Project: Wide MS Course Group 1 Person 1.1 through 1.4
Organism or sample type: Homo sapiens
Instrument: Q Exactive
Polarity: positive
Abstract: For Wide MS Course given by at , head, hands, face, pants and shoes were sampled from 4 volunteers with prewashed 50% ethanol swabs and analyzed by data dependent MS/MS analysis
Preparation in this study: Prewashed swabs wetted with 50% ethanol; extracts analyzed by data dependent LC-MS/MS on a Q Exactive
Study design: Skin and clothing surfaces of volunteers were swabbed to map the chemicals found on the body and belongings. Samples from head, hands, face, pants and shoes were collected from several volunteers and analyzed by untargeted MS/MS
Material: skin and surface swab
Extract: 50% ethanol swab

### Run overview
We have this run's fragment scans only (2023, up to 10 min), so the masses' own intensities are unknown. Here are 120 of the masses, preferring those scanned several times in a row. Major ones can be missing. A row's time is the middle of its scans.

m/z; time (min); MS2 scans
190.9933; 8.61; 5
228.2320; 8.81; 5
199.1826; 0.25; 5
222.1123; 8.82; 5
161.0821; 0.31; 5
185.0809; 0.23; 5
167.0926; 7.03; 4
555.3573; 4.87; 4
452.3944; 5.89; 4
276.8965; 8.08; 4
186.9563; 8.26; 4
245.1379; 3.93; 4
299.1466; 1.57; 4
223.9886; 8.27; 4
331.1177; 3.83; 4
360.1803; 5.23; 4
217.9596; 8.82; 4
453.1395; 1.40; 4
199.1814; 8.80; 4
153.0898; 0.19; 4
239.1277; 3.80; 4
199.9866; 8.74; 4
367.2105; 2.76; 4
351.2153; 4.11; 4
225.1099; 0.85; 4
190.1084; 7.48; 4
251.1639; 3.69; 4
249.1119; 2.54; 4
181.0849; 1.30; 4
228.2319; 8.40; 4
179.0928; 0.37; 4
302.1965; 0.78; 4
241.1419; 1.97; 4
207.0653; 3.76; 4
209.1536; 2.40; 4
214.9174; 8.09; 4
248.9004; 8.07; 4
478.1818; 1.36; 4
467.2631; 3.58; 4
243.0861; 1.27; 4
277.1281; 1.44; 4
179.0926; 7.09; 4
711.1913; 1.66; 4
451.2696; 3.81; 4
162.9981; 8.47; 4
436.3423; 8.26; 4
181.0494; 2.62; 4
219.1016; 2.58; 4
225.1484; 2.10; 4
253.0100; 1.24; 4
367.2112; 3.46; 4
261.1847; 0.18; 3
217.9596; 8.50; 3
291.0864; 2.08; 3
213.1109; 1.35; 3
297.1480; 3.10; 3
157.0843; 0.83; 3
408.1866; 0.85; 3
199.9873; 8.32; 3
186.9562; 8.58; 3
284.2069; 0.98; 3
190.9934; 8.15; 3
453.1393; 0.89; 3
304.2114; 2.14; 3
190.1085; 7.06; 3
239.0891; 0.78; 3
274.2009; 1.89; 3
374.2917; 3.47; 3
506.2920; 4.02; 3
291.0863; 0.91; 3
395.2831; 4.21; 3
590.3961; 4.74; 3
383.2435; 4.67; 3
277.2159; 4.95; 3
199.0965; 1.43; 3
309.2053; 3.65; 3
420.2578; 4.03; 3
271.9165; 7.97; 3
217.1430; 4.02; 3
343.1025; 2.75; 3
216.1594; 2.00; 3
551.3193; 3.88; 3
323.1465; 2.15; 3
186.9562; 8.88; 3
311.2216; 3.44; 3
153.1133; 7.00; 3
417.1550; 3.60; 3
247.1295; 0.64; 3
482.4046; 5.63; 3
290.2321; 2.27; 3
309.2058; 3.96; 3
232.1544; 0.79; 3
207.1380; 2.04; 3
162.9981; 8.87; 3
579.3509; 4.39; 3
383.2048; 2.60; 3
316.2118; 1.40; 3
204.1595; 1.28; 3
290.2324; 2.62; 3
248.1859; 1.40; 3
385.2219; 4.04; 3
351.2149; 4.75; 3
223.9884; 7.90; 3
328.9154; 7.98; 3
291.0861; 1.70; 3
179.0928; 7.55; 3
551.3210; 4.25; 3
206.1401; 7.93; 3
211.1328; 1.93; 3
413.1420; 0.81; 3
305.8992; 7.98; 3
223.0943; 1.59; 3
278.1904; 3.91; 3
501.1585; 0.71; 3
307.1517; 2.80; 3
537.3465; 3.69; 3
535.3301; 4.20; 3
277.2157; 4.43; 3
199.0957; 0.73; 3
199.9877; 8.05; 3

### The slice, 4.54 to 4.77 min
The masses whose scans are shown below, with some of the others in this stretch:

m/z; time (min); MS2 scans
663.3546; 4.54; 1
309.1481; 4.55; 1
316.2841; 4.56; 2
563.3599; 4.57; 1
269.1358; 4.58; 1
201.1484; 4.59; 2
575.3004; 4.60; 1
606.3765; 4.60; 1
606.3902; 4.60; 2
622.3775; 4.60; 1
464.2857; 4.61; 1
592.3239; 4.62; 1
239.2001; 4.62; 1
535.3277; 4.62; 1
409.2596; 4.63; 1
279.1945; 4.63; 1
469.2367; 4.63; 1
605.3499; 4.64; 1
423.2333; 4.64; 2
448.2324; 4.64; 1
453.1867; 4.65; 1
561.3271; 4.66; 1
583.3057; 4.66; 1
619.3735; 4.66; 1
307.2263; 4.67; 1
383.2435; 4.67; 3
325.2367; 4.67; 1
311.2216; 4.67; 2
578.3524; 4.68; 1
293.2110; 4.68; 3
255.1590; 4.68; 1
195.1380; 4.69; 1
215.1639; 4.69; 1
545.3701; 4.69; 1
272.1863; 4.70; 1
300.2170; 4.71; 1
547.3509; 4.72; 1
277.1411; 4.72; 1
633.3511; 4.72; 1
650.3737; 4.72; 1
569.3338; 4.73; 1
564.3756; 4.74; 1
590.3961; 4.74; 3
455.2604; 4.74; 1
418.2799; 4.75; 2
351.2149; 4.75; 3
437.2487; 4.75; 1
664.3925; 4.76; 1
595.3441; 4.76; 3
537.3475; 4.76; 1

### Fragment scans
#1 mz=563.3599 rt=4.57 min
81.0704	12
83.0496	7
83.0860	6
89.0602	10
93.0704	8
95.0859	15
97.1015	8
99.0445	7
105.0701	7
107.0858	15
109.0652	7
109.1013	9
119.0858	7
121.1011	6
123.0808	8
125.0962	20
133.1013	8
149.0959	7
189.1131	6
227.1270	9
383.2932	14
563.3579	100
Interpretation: Tentative formulas, best first: C32H51O8+ 0.15. By mass alone: 149.0959 C10H13O+, 133.1013 C10H13+, 119.0858 C9H11+, 109.1013 C8H13+, 109.0652 C7H9O+, 107.0858 C8H11+, 105.0701 C8H9+, 99.0445 C5H7O2+, 97.1015 C7H13+, 95.0859 C7H11+, 93.0704 C7H9+, 89.0602 C4H9O2+, 83.0860 C6H11+, 83.0496 C5H7O+, 81.0704 C6H9+. Commonly read as 89.0602 (polyethylene glycol unit), though other structures fit.

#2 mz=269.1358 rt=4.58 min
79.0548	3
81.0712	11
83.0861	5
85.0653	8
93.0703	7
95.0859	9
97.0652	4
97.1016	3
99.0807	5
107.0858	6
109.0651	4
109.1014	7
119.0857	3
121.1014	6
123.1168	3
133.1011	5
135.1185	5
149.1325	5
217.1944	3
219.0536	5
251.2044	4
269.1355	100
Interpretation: Tentative composition C12H22NaO5+. (p = 0.56).
Assigned peaks: 79.0548: C6H7+; 83.0861: C6H11+; 85.0653: C5H9O+; 93.0703: C7H9+; 95.0859: C7H11+; 97.0652: C6H9O+; 97.1016: C7H13+; 99.0807: C6H11O+; 107.0858: C8H11+; 109.0651: C7H9O+; 109.1014: C8H13+; 119.0857: C9H11+; 123.1168: C9H15+; 133.1011: C10H13+; 149.1325: C11H17+; 269.1355: C12H22NaO5+ precursor

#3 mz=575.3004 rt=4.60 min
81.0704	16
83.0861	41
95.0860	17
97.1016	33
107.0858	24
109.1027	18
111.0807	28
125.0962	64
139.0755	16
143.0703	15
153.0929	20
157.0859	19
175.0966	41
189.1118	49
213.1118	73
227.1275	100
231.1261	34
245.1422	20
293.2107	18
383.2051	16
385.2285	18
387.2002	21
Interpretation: By mass alone: 157.0859 C8H13O3+, 143.0703 C7H11O3+, 111.0807 C7H11O+, 107.0858 C8H11+, 97.1016 C7H13+, 95.0860 C7H11+, 83.0861 C6H11+, 81.0704 C6H9+.

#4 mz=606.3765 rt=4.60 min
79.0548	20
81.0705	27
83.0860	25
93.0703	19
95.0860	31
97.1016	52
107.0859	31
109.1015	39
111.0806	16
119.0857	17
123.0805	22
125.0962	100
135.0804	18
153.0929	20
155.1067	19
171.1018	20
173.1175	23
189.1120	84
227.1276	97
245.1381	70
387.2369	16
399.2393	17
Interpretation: Tentative formulas, best first: C30H57NO9P+ 0.67. The first would be C30H56NO9P as [M+H]+. Assuming C30H57NO9P+: fragment formulas: 245.1381 C12H21O5+, 227.1276 C12H19O4+, 189.1120 C9H17O4+, 173.1175 C9H17O3+, 171.1018 C9H15O3+, 155.1067 C9H15O2+, 119.0857 C9H11+, 111.0806 C7H11O+, 109.1015 C8H13+, 107.0859 C8H11+, 97.1016 C7H13+, 95.0860 C7H11+, 93.0703 C7H9+, 83.0860 C6H11+, 81.0705 C6H9+, 79.0548 C6H7+.

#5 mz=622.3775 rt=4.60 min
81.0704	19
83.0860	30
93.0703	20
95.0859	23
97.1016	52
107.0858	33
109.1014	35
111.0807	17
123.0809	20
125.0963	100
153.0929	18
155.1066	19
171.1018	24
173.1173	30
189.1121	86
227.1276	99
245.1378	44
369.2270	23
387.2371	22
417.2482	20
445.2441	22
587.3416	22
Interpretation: Ion C30H56NO12+, likely [M+NH4]+ of C30H52O12; structure open. This scan alone may not settle the call. (p = 0.72).
Assigned peaks: 81.0704: C6H9+; 83.0860: C6H11+; 93.0703: C7H9+; 95.0859: C7H11+; 97.1016: C7H13+; 107.0858: C8H11+; 109.1014: C8H13+; 111.0807: C7H11O+; 155.1066: C9H15O2+; 171.1018: C9H15O3+; 173.1173: C9H17O3+; 189.1121: C9H17O4+; 227.1276: C12H19O4+; 245.1378: C12H21O5+; 369.2270: C20H33O6+; 387.2371: C20H35O7+; 417.2482: C21H37O8+; 445.2441: C22H37O9+; 587.3416: C30H51O11+

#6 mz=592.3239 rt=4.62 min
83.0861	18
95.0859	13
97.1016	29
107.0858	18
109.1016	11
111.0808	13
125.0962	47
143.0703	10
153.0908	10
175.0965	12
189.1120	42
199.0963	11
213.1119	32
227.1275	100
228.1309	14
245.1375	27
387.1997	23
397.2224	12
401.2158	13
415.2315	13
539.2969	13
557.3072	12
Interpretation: By mass alone: 143.0703 C7H11O3+, 111.0808 C7H11O+, 109.1016 C8H13+, 107.0858 C8H11+, 97.1016 C7H13+, 95.0859 C7H11+, 83.0861 C6H11+.

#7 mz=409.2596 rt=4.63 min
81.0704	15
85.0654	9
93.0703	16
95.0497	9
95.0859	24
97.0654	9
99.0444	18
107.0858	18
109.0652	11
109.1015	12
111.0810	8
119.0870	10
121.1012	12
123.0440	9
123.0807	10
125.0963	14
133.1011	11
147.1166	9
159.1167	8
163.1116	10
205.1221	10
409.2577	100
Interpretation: Tentative composition C23H37O6+. This spectrum alone may not be enough to confirm it. (p = 0.53).
Assigned peaks: 81.0704: C6H9+; 85.0654: C5H9O+; 93.0703: C7H9+; 95.0497: C6H7O+; 95.0859: C7H11+; 97.0654: C6H9O+; 99.0444: C5H7O2+; 107.0858: C8H11+; 109.0652: C7H9O+; 109.1015: C8H13+; 111.0810: C7H11O+; 123.0440: C7H7O2+; 133.1011: C10H13+; 147.1166: C11H15+; 159.1167: C12H15+; 163.1116: C11H15O+; 205.1221: C13H17O2+; 409.2577: C23H37O6+ precursor

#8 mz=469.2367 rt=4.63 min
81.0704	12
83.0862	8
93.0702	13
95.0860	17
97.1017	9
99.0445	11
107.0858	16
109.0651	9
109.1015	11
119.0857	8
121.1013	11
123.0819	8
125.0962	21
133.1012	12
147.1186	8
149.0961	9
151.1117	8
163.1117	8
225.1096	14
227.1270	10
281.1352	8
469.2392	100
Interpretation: By mass alone: 163.1117 C11H15O+, 151.1117 C10H15O+, 149.0961 C10H13O+, 133.1012 C10H13+, 119.0857 C9H11+, 109.1015 C8H13+, 109.0651 C7H9O+, 107.0858 C8H11+, 99.0445 C5H7O2+, 97.1017 C7H13+, 95.0860 C7H11+, 93.0702 C7H9+, 83.0862 C6H11+, 81.0704 C6H9+.

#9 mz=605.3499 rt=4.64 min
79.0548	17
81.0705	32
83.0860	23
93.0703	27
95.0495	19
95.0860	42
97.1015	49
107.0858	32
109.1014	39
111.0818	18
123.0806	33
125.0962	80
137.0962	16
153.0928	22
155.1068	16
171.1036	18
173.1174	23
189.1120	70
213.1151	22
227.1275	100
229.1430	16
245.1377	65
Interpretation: Elutes with scan 5, and together they fit one molecule, C30H52O12, as [M+NH4]+ there and [M+H]+ here. That would make the ion C30H53O12+.
Assigned peaks: 79.0548: C6H7+; 81.0705: C6H9+; 83.0860: C6H11+; 93.0703: C7H9+; 95.0495: C6H7O+; 95.0860: C7H11+; 97.1015: C7H13+; 107.0858: C8H11+; 109.1014: C8H13+; 137.0962: C9H13O+; 155.1068: C9H15O2+; 173.1174: C9H17O3+; 189.1120: C9H17O4+; 227.1275: C12H19O4+; 229.1430: C12H21O4+; 245.1377: C12H21O5+

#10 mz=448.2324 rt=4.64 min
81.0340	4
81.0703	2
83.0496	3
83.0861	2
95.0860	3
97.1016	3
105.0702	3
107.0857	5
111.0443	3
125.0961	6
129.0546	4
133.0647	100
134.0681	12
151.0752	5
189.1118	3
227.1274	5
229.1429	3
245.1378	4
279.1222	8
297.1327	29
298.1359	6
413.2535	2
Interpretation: Ion C24H34NO7+, likely [M+NH4]+ of C24H30O7; structure open. (p = 0.88).
Assigned peaks: 81.0340: C5H5O+; 107.0857: C8H11+; 129.0546: C6H9O3+; 133.0647: C9H9O+; 151.0752: C9H11O2+; 227.1274: C12H19O4+; 245.1378: C12H21O5+; 279.1222: C15H19O5+; 297.1327: C15H21O6+

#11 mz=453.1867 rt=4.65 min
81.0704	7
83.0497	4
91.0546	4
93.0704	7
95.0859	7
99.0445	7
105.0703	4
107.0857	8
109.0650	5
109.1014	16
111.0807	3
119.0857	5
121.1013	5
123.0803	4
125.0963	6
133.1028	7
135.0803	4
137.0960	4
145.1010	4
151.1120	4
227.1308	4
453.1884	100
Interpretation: Comes out with scan 10, and the two masses fit one molecule, C24H30O7, as [M+NH4]+ there and [M+Na]+ here. Going by this scan only: By mass alone: 151.1120 C10H15O+, 145.1010 C11H13+, 137.0960 C9H13O+, 119.0857 C9H11+, 111.0807 C7H11O+, 109.1014 C8H13+, 109.0650 C7H9O+, 107.0857 C8H11+, 105.0703 C8H9+, 99.0445 C5H7O2+, 95.0859 C7H11+, 93.0704 C7H9+, 91.0546 C7H7+, 83.0497 C5H7O+, 81.0704 C6H9+. Commonly read as 91.0546 (benzyl or tropylium), though other structures fit.

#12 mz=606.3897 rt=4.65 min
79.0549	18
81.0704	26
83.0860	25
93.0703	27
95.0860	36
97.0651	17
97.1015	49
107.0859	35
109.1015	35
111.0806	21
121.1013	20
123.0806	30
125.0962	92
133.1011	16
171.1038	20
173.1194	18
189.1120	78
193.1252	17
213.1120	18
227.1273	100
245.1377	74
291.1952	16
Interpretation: By mass alone: 133.1011 C10H13+, 111.0806 C7H11O+, 109.1015 C8H13+, 107.0859 C8H11+, 97.1015 C7H13+, 97.0651 C6H9O+, 95.0860 C7H11+, 93.0703 C7H9+, 83.0860 C6H11+, 81.0704 C6H9+, 79.0549 C6H7+.

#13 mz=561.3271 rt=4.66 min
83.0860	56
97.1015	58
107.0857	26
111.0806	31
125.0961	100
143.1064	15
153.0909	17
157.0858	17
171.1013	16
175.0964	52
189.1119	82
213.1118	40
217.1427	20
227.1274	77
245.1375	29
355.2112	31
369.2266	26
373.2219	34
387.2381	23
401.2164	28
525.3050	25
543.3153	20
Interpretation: Tentative composition C28H49O11+.
Assigned peaks: 83.0860: C6H11+; 97.1015: C7H13+; 107.0857: C8H11+; 111.0806: C7H11O+; 143.1064: C8H15O2+; 153.0909: C9H13O2+; 157.0858: C8H13O3+; 171.1013: C9H15O3+; 175.0964: C8H15O4+; 189.1119: C9H17O4+; 213.1118: C11H17O4+; 217.1427: C11H21O4+; 227.1274: C12H19O4+; 245.1375: C12H21O5+; 355.2112: C19H31O6+; 369.2266: C20H33O6+; 373.2219: C19H33O7+; 387.2381: C20H35O7+; 401.2164: C20H33O8+; 525.3050: C28H45O9+; 543.3153: C28H47O10+

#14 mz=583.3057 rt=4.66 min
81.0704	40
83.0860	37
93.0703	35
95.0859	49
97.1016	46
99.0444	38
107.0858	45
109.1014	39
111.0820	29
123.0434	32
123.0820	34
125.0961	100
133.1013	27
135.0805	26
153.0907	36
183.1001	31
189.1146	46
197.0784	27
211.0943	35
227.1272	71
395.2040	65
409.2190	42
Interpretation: Tentative composition C28H48NaO11+. (p = 0.57).
Assigned peaks: 81.0704: C6H9+; 83.0860: C6H11+; 93.0703: C7H9+; 95.0859: C7H11+; 97.1016: C7H13+; 99.0444: C5H7O2+; 107.0858: C8H11+; 109.1014: C8H13+; 123.0434: C7H7O2+; 133.1013: C10H13+; 153.0907: C9H13O2+; 183.1001: C8H16NaO3+; 197.0784: C8H14NaO4+; 211.0943: C9H16NaO4+; 227.1272: C12H19O4+; 395.2040: C19H32NaO7+; 409.2190: C20H34NaO7+

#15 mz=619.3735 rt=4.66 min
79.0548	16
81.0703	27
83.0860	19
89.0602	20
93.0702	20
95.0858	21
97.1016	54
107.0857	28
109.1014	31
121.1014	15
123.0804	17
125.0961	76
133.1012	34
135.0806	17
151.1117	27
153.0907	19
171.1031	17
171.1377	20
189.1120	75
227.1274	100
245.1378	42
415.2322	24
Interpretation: By mass alone: 171.1377 C10H19O2+, 151.1117 C10H15O+, 133.1012 C10H13+, 109.1014 C8H13+, 107.0857 C8H11+, 97.1016 C7H13+, 95.0858 C7H11+, 93.0702 C7H9+, 89.0602 C4H9O2+, 83.0860 C6H11+, 81.0703 C6H9+, 79.0548 C6H7+. Commonly read as 89.0602 (polyethylene glycol unit), though other structures fit.

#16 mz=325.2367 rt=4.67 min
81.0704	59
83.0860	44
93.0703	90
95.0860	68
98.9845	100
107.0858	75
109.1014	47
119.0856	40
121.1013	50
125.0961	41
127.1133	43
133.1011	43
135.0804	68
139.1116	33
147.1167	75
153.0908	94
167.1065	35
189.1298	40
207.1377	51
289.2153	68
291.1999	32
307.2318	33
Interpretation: Ion C19H33O4+, likely [M+H]+ of C19H32O4; structure open. (p = 0.90).
Assigned peaks: 81.0704: C6H9+; 83.0860: C6H11+; 93.0703: C7H9+; 95.0860: C7H11+; 107.0858: C8H11+; 109.1014: C8H13+; 119.0856: C9H11+; 133.1011: C10H13+; 139.1116: C9H15O+; 147.1167: C11H15+; 153.0908: C9H13O2+; 167.1065: C10H15O2+; 207.1377: C13H19O2+; 289.2153: C19H29O2+

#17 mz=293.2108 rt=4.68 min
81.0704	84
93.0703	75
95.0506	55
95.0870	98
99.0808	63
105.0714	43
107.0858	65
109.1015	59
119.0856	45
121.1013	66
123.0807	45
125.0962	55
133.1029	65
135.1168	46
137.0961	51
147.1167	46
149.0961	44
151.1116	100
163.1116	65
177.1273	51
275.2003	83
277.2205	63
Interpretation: Neutral losses: H2O to 275.2003. By mass alone: 163.1116 C11H15O+, 151.1116 C10H15O+, 149.0961 C10H13O+, 147.1167 C11H15+, 137.0961 C9H13O+, 135.1168 C10H15+, 119.0856 C9H11+, 109.1015 C8H13+, 107.0858 C8H11+, 99.0808 C6H11O+, 93.0703 C7H9+, 81.0704 C6H9+.

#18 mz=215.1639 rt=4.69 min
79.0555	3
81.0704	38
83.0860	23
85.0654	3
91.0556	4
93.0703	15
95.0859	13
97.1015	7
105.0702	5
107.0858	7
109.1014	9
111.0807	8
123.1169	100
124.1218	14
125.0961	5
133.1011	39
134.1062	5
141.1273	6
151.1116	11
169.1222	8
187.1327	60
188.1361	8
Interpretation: Tentatively ethyl 9-oxodecanoate, CCOC(=O)CCCCCCCC(C)=O or a related isomer (C12H22O3, [M+H]+). (p = 0.51).
Ranked candidates for C12H22O3 [M+H]+: ethyl 9-oxodecanoate, CCOC(=O)CCCCCCCC(C)=O, p=0.43; none of these, p=0.57
Assigned peaks: 81.0704: C6H9+; 83.0860: C6H11+; 93.0703: C7H9+; 95.0859: C7H11+; 97.1015: C7H13+; 105.0702: C8H9+; 107.0858: C8H11+; 109.1014: C8H13+; 111.0807: C7H11O+; 123.1169: C9H15+; 133.1011: C10H13+; 141.1273: C9H17O+; 151.1116: C10H15O+; 169.1222: C10H17O2+; 187.1327: C10H19O3+

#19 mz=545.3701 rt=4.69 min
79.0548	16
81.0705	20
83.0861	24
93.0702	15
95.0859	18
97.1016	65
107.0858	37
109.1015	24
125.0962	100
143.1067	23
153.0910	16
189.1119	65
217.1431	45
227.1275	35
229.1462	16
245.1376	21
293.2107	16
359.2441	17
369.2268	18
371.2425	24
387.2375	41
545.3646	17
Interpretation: Tentative formulas, best first: C29H53O9+ 0.21. By mass alone: 143.1067 C8H15O2+, 109.1015 C8H13+, 107.0858 C8H11+, 97.1016 C7H13+, 95.0859 C7H11+, 93.0702 C7H9+, 83.0861 C6H11+, 81.0705 C6H9+, 79.0548 C6H7+.

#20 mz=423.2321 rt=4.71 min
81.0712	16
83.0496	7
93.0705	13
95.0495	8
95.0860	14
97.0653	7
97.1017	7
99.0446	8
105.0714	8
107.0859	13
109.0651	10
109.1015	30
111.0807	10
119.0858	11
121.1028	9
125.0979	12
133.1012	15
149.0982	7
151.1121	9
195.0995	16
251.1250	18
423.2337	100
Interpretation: By mass alone: 151.1121 C10H15O+, 133.1012 C10H13+, 119.0858 C9H11+, 111.0807 C7H11O+, 109.1015 C8H13+, 109.0651 C7H9O+, 107.0859 C8H11+, 99.0446 C5H7O2+, 97.1017 C7H13+, 97.0653 C6H9O+, 95.0860 C7H11+, 95.0495 C6H7O+, 93.0705 C7H9+, 83.0496 C5H7O+.

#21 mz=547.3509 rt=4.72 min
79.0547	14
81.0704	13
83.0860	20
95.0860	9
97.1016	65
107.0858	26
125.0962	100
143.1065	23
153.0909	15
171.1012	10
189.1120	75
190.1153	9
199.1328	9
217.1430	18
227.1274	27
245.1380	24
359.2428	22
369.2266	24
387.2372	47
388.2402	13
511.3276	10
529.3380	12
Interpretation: Ion C28H51O10+, likely [M+H]+ of C28H50O10; structure open. (p = 0.85).
Assigned peaks: 79.0547: C6H7+; 81.0704: C6H9+; 83.0860: C6H11+; 95.0860: C7H11+; 97.1016: C7H13+; 107.0858: C8H11+; 143.1065: C8H15O2+; 153.0909: C9H13O2+; 171.1012: C9H15O3+; 189.1120: C9H17O4+; 199.1328: C11H19O3+; 217.1430: C11H21O4+; 227.1274: C12H19O4+; 245.1380: C12H21O5+; 359.2428: C19H35O6+; 369.2266: C20H33O6+; 387.2372: C20H35O7+; 511.3276: C28H47O8+; 529.3380: C28H49O9+

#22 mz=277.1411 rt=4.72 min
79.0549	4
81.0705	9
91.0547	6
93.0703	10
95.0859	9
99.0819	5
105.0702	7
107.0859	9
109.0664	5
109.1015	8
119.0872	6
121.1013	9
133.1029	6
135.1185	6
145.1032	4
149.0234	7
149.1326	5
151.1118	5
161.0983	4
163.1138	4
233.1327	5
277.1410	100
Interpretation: Tentative composition C14H22NaO4+. (p = 0.56).
Assigned peaks: 79.0549: C6H7+; 81.0705: C6H9+; 91.0547: C7H7+; 93.0703: C7H9+; 95.0859: C7H11+; 105.0702: C8H9+; 107.0859: C8H11+; 109.1015: C8H13+; 149.1326: C11H17+; 151.1118: C10H15O+; 277.1410: C14H22NaO4+ precursor

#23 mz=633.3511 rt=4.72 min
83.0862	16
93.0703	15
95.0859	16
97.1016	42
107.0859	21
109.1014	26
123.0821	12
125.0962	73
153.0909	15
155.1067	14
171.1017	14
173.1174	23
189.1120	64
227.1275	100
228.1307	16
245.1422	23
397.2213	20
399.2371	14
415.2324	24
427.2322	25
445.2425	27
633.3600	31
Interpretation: Tentative composition C31H53O13+. This ion alone may not settle the call. (p = 0.67).
Assigned peaks: 83.0862: C6H11+; 93.0703: C7H9+; 95.0859: C7H11+; 97.1016: C7H13+; 107.0859: C8H11+; 109.1014: C8H13+; 153.0909: C9H13O2+; 155.1067: C9H15O2+; 171.1017: C9H15O3+; 173.1174: C9H17O3+; 189.1120: C9H17O4+; 227.1275: C12H19O4+; 397.2213: C21H33O7+; 399.2371: C21H35O7+; 415.2324: C21H35O8+; 427.2322: C22H35O8+; 445.2425: C22H37O9+

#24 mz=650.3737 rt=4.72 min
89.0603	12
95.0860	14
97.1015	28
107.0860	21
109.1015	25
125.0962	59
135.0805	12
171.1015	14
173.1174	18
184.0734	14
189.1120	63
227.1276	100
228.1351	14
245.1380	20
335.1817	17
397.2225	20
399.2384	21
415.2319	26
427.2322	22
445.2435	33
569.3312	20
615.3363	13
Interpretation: Tentative composition C31H56NO13+.
Assigned peaks: 89.0603: C4H9O2+; 95.0860: C7H11+; 97.1015: C7H13+; 107.0860: C8H11+; 109.1015: C8H13+; 171.1015: C9H15O3+; 173.1174: C9H17O3+; 189.1120: C9H17O4+; 227.1276: C12H19O4+; 245.1380: C12H21O5+; 397.2225: C21H33O7+; 399.2384: C21H35O7+; 415.2319: C21H35O8+; 427.2322: C22H35O8+; 445.2435: C22H37O9+; 569.3312: C30H49O10+; 615.3363: C31H51O12+

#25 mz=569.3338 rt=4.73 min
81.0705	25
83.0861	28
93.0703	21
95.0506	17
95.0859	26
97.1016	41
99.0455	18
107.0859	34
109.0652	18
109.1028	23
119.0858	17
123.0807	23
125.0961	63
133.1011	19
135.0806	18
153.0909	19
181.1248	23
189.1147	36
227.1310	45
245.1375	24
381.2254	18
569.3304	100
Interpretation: Appears at about the same time as scan 21, and together they fit one molecule, C28H50O10, as [M+H]+ there and [M+Na]+ here. Without that clue: Tentative formulas, best first: C31H45N4O6+ 0.08. By mass alone: 133.1011 C10H13+, 119.0858 C9H11+, 109.0652 C7H9O+, 107.0859 C8H11+, 97.1016 C7H13+, 95.0859 C7H11+, 93.0703 C7H9+, 83.0861 C6H11+, 81.0705 C6H9+.

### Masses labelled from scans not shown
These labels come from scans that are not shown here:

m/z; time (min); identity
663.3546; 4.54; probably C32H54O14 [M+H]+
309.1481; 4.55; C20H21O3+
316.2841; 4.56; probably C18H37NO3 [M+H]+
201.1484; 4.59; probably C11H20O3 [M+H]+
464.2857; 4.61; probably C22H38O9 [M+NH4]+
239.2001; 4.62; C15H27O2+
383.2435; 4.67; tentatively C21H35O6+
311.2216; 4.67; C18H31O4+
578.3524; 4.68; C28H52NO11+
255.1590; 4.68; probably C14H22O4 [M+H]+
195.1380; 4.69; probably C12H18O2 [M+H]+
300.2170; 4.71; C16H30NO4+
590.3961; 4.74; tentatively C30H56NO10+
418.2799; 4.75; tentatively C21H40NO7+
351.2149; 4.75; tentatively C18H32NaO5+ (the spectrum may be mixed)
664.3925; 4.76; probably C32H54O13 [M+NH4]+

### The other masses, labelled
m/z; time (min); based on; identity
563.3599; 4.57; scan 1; unlabelled
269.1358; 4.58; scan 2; tentatively C12H22NaO5+
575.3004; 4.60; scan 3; unlabelled
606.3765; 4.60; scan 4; unlabelled
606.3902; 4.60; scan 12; unlabelled
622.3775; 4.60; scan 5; probably C30H52O12 [M+NH4]+
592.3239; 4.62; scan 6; unlabelled
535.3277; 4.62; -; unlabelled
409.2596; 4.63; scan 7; tentatively C23H37O6+
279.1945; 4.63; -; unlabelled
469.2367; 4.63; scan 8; unlabelled
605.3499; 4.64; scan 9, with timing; probably [M+H]+ of the molecule that gives 622.3775 (C30H52O12)
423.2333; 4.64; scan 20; unlabelled
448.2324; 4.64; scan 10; probably C24H30O7 [M+NH4]+
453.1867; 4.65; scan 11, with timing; probably [M+Na]+ of the molecule that gives 448.2324 (C24H30O7)
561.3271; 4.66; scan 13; tentatively C28H49O11+
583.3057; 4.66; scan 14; tentatively C28H48NaO11+
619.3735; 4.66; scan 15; unlabelled
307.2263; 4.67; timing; probably [M+H-H2O]+ of the molecule that gives 325.2367 (C19H32O4)
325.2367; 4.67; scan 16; probably C19H32O4 [M+H]+
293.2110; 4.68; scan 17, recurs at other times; unlabelled (perhaps background, or a peak's tail)
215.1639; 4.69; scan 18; tentatively ethyl 9-oxodecanoate or an isomer, C12H22O3 [M+H]+
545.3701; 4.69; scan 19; unlabelled
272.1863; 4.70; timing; probably [M+NH4]+ of the molecule that gives 255.1590 (C14H22O4)
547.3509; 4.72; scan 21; probably C28H50O10 [M+H]+
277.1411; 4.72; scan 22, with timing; probably [M+Na]+ of the molecule that gives 255.1590 (C14H22O4)
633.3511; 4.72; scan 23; tentatively C31H53O13+
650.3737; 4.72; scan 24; tentatively C31H56NO13+
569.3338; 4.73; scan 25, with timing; probably [M+Na]+ of the molecule that gives 547.3509 (C28H50O10)
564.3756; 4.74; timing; probably [M+NH4]+ of the molecule that gives 547.3509 (C28H50O10)
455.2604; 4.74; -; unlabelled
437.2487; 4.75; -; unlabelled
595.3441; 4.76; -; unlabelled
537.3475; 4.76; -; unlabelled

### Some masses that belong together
- At 4.60 min, 2 masses probably come from one molecule, C30H52O12: 622.3775 [M+NH4]+ and 605.3499 [M+H]+.
- At 4.64 min, 2 masses probably come from one molecule, C24H30O7: 448.2324 [M+NH4]+ and 453.1867 [M+Na]+.
- At 4.67 min, 2 masses probably come from one molecule, C19H32O4: 325.2367 [M+H]+ and 307.2263 [M+H-H2O]+.
- At 4.68 min, 3 masses probably come from one molecule, C14H22O4: 255.1590 [M+H]+, 277.1411 [M+Na]+ and 272.1863 [M+NH4]+.
- At 4.72 min, 3 masses probably come from one molecule, C28H50O10: 547.3509 [M+H]+, 569.3338 [M+Na]+ and 564.3756 [M+NH4]+.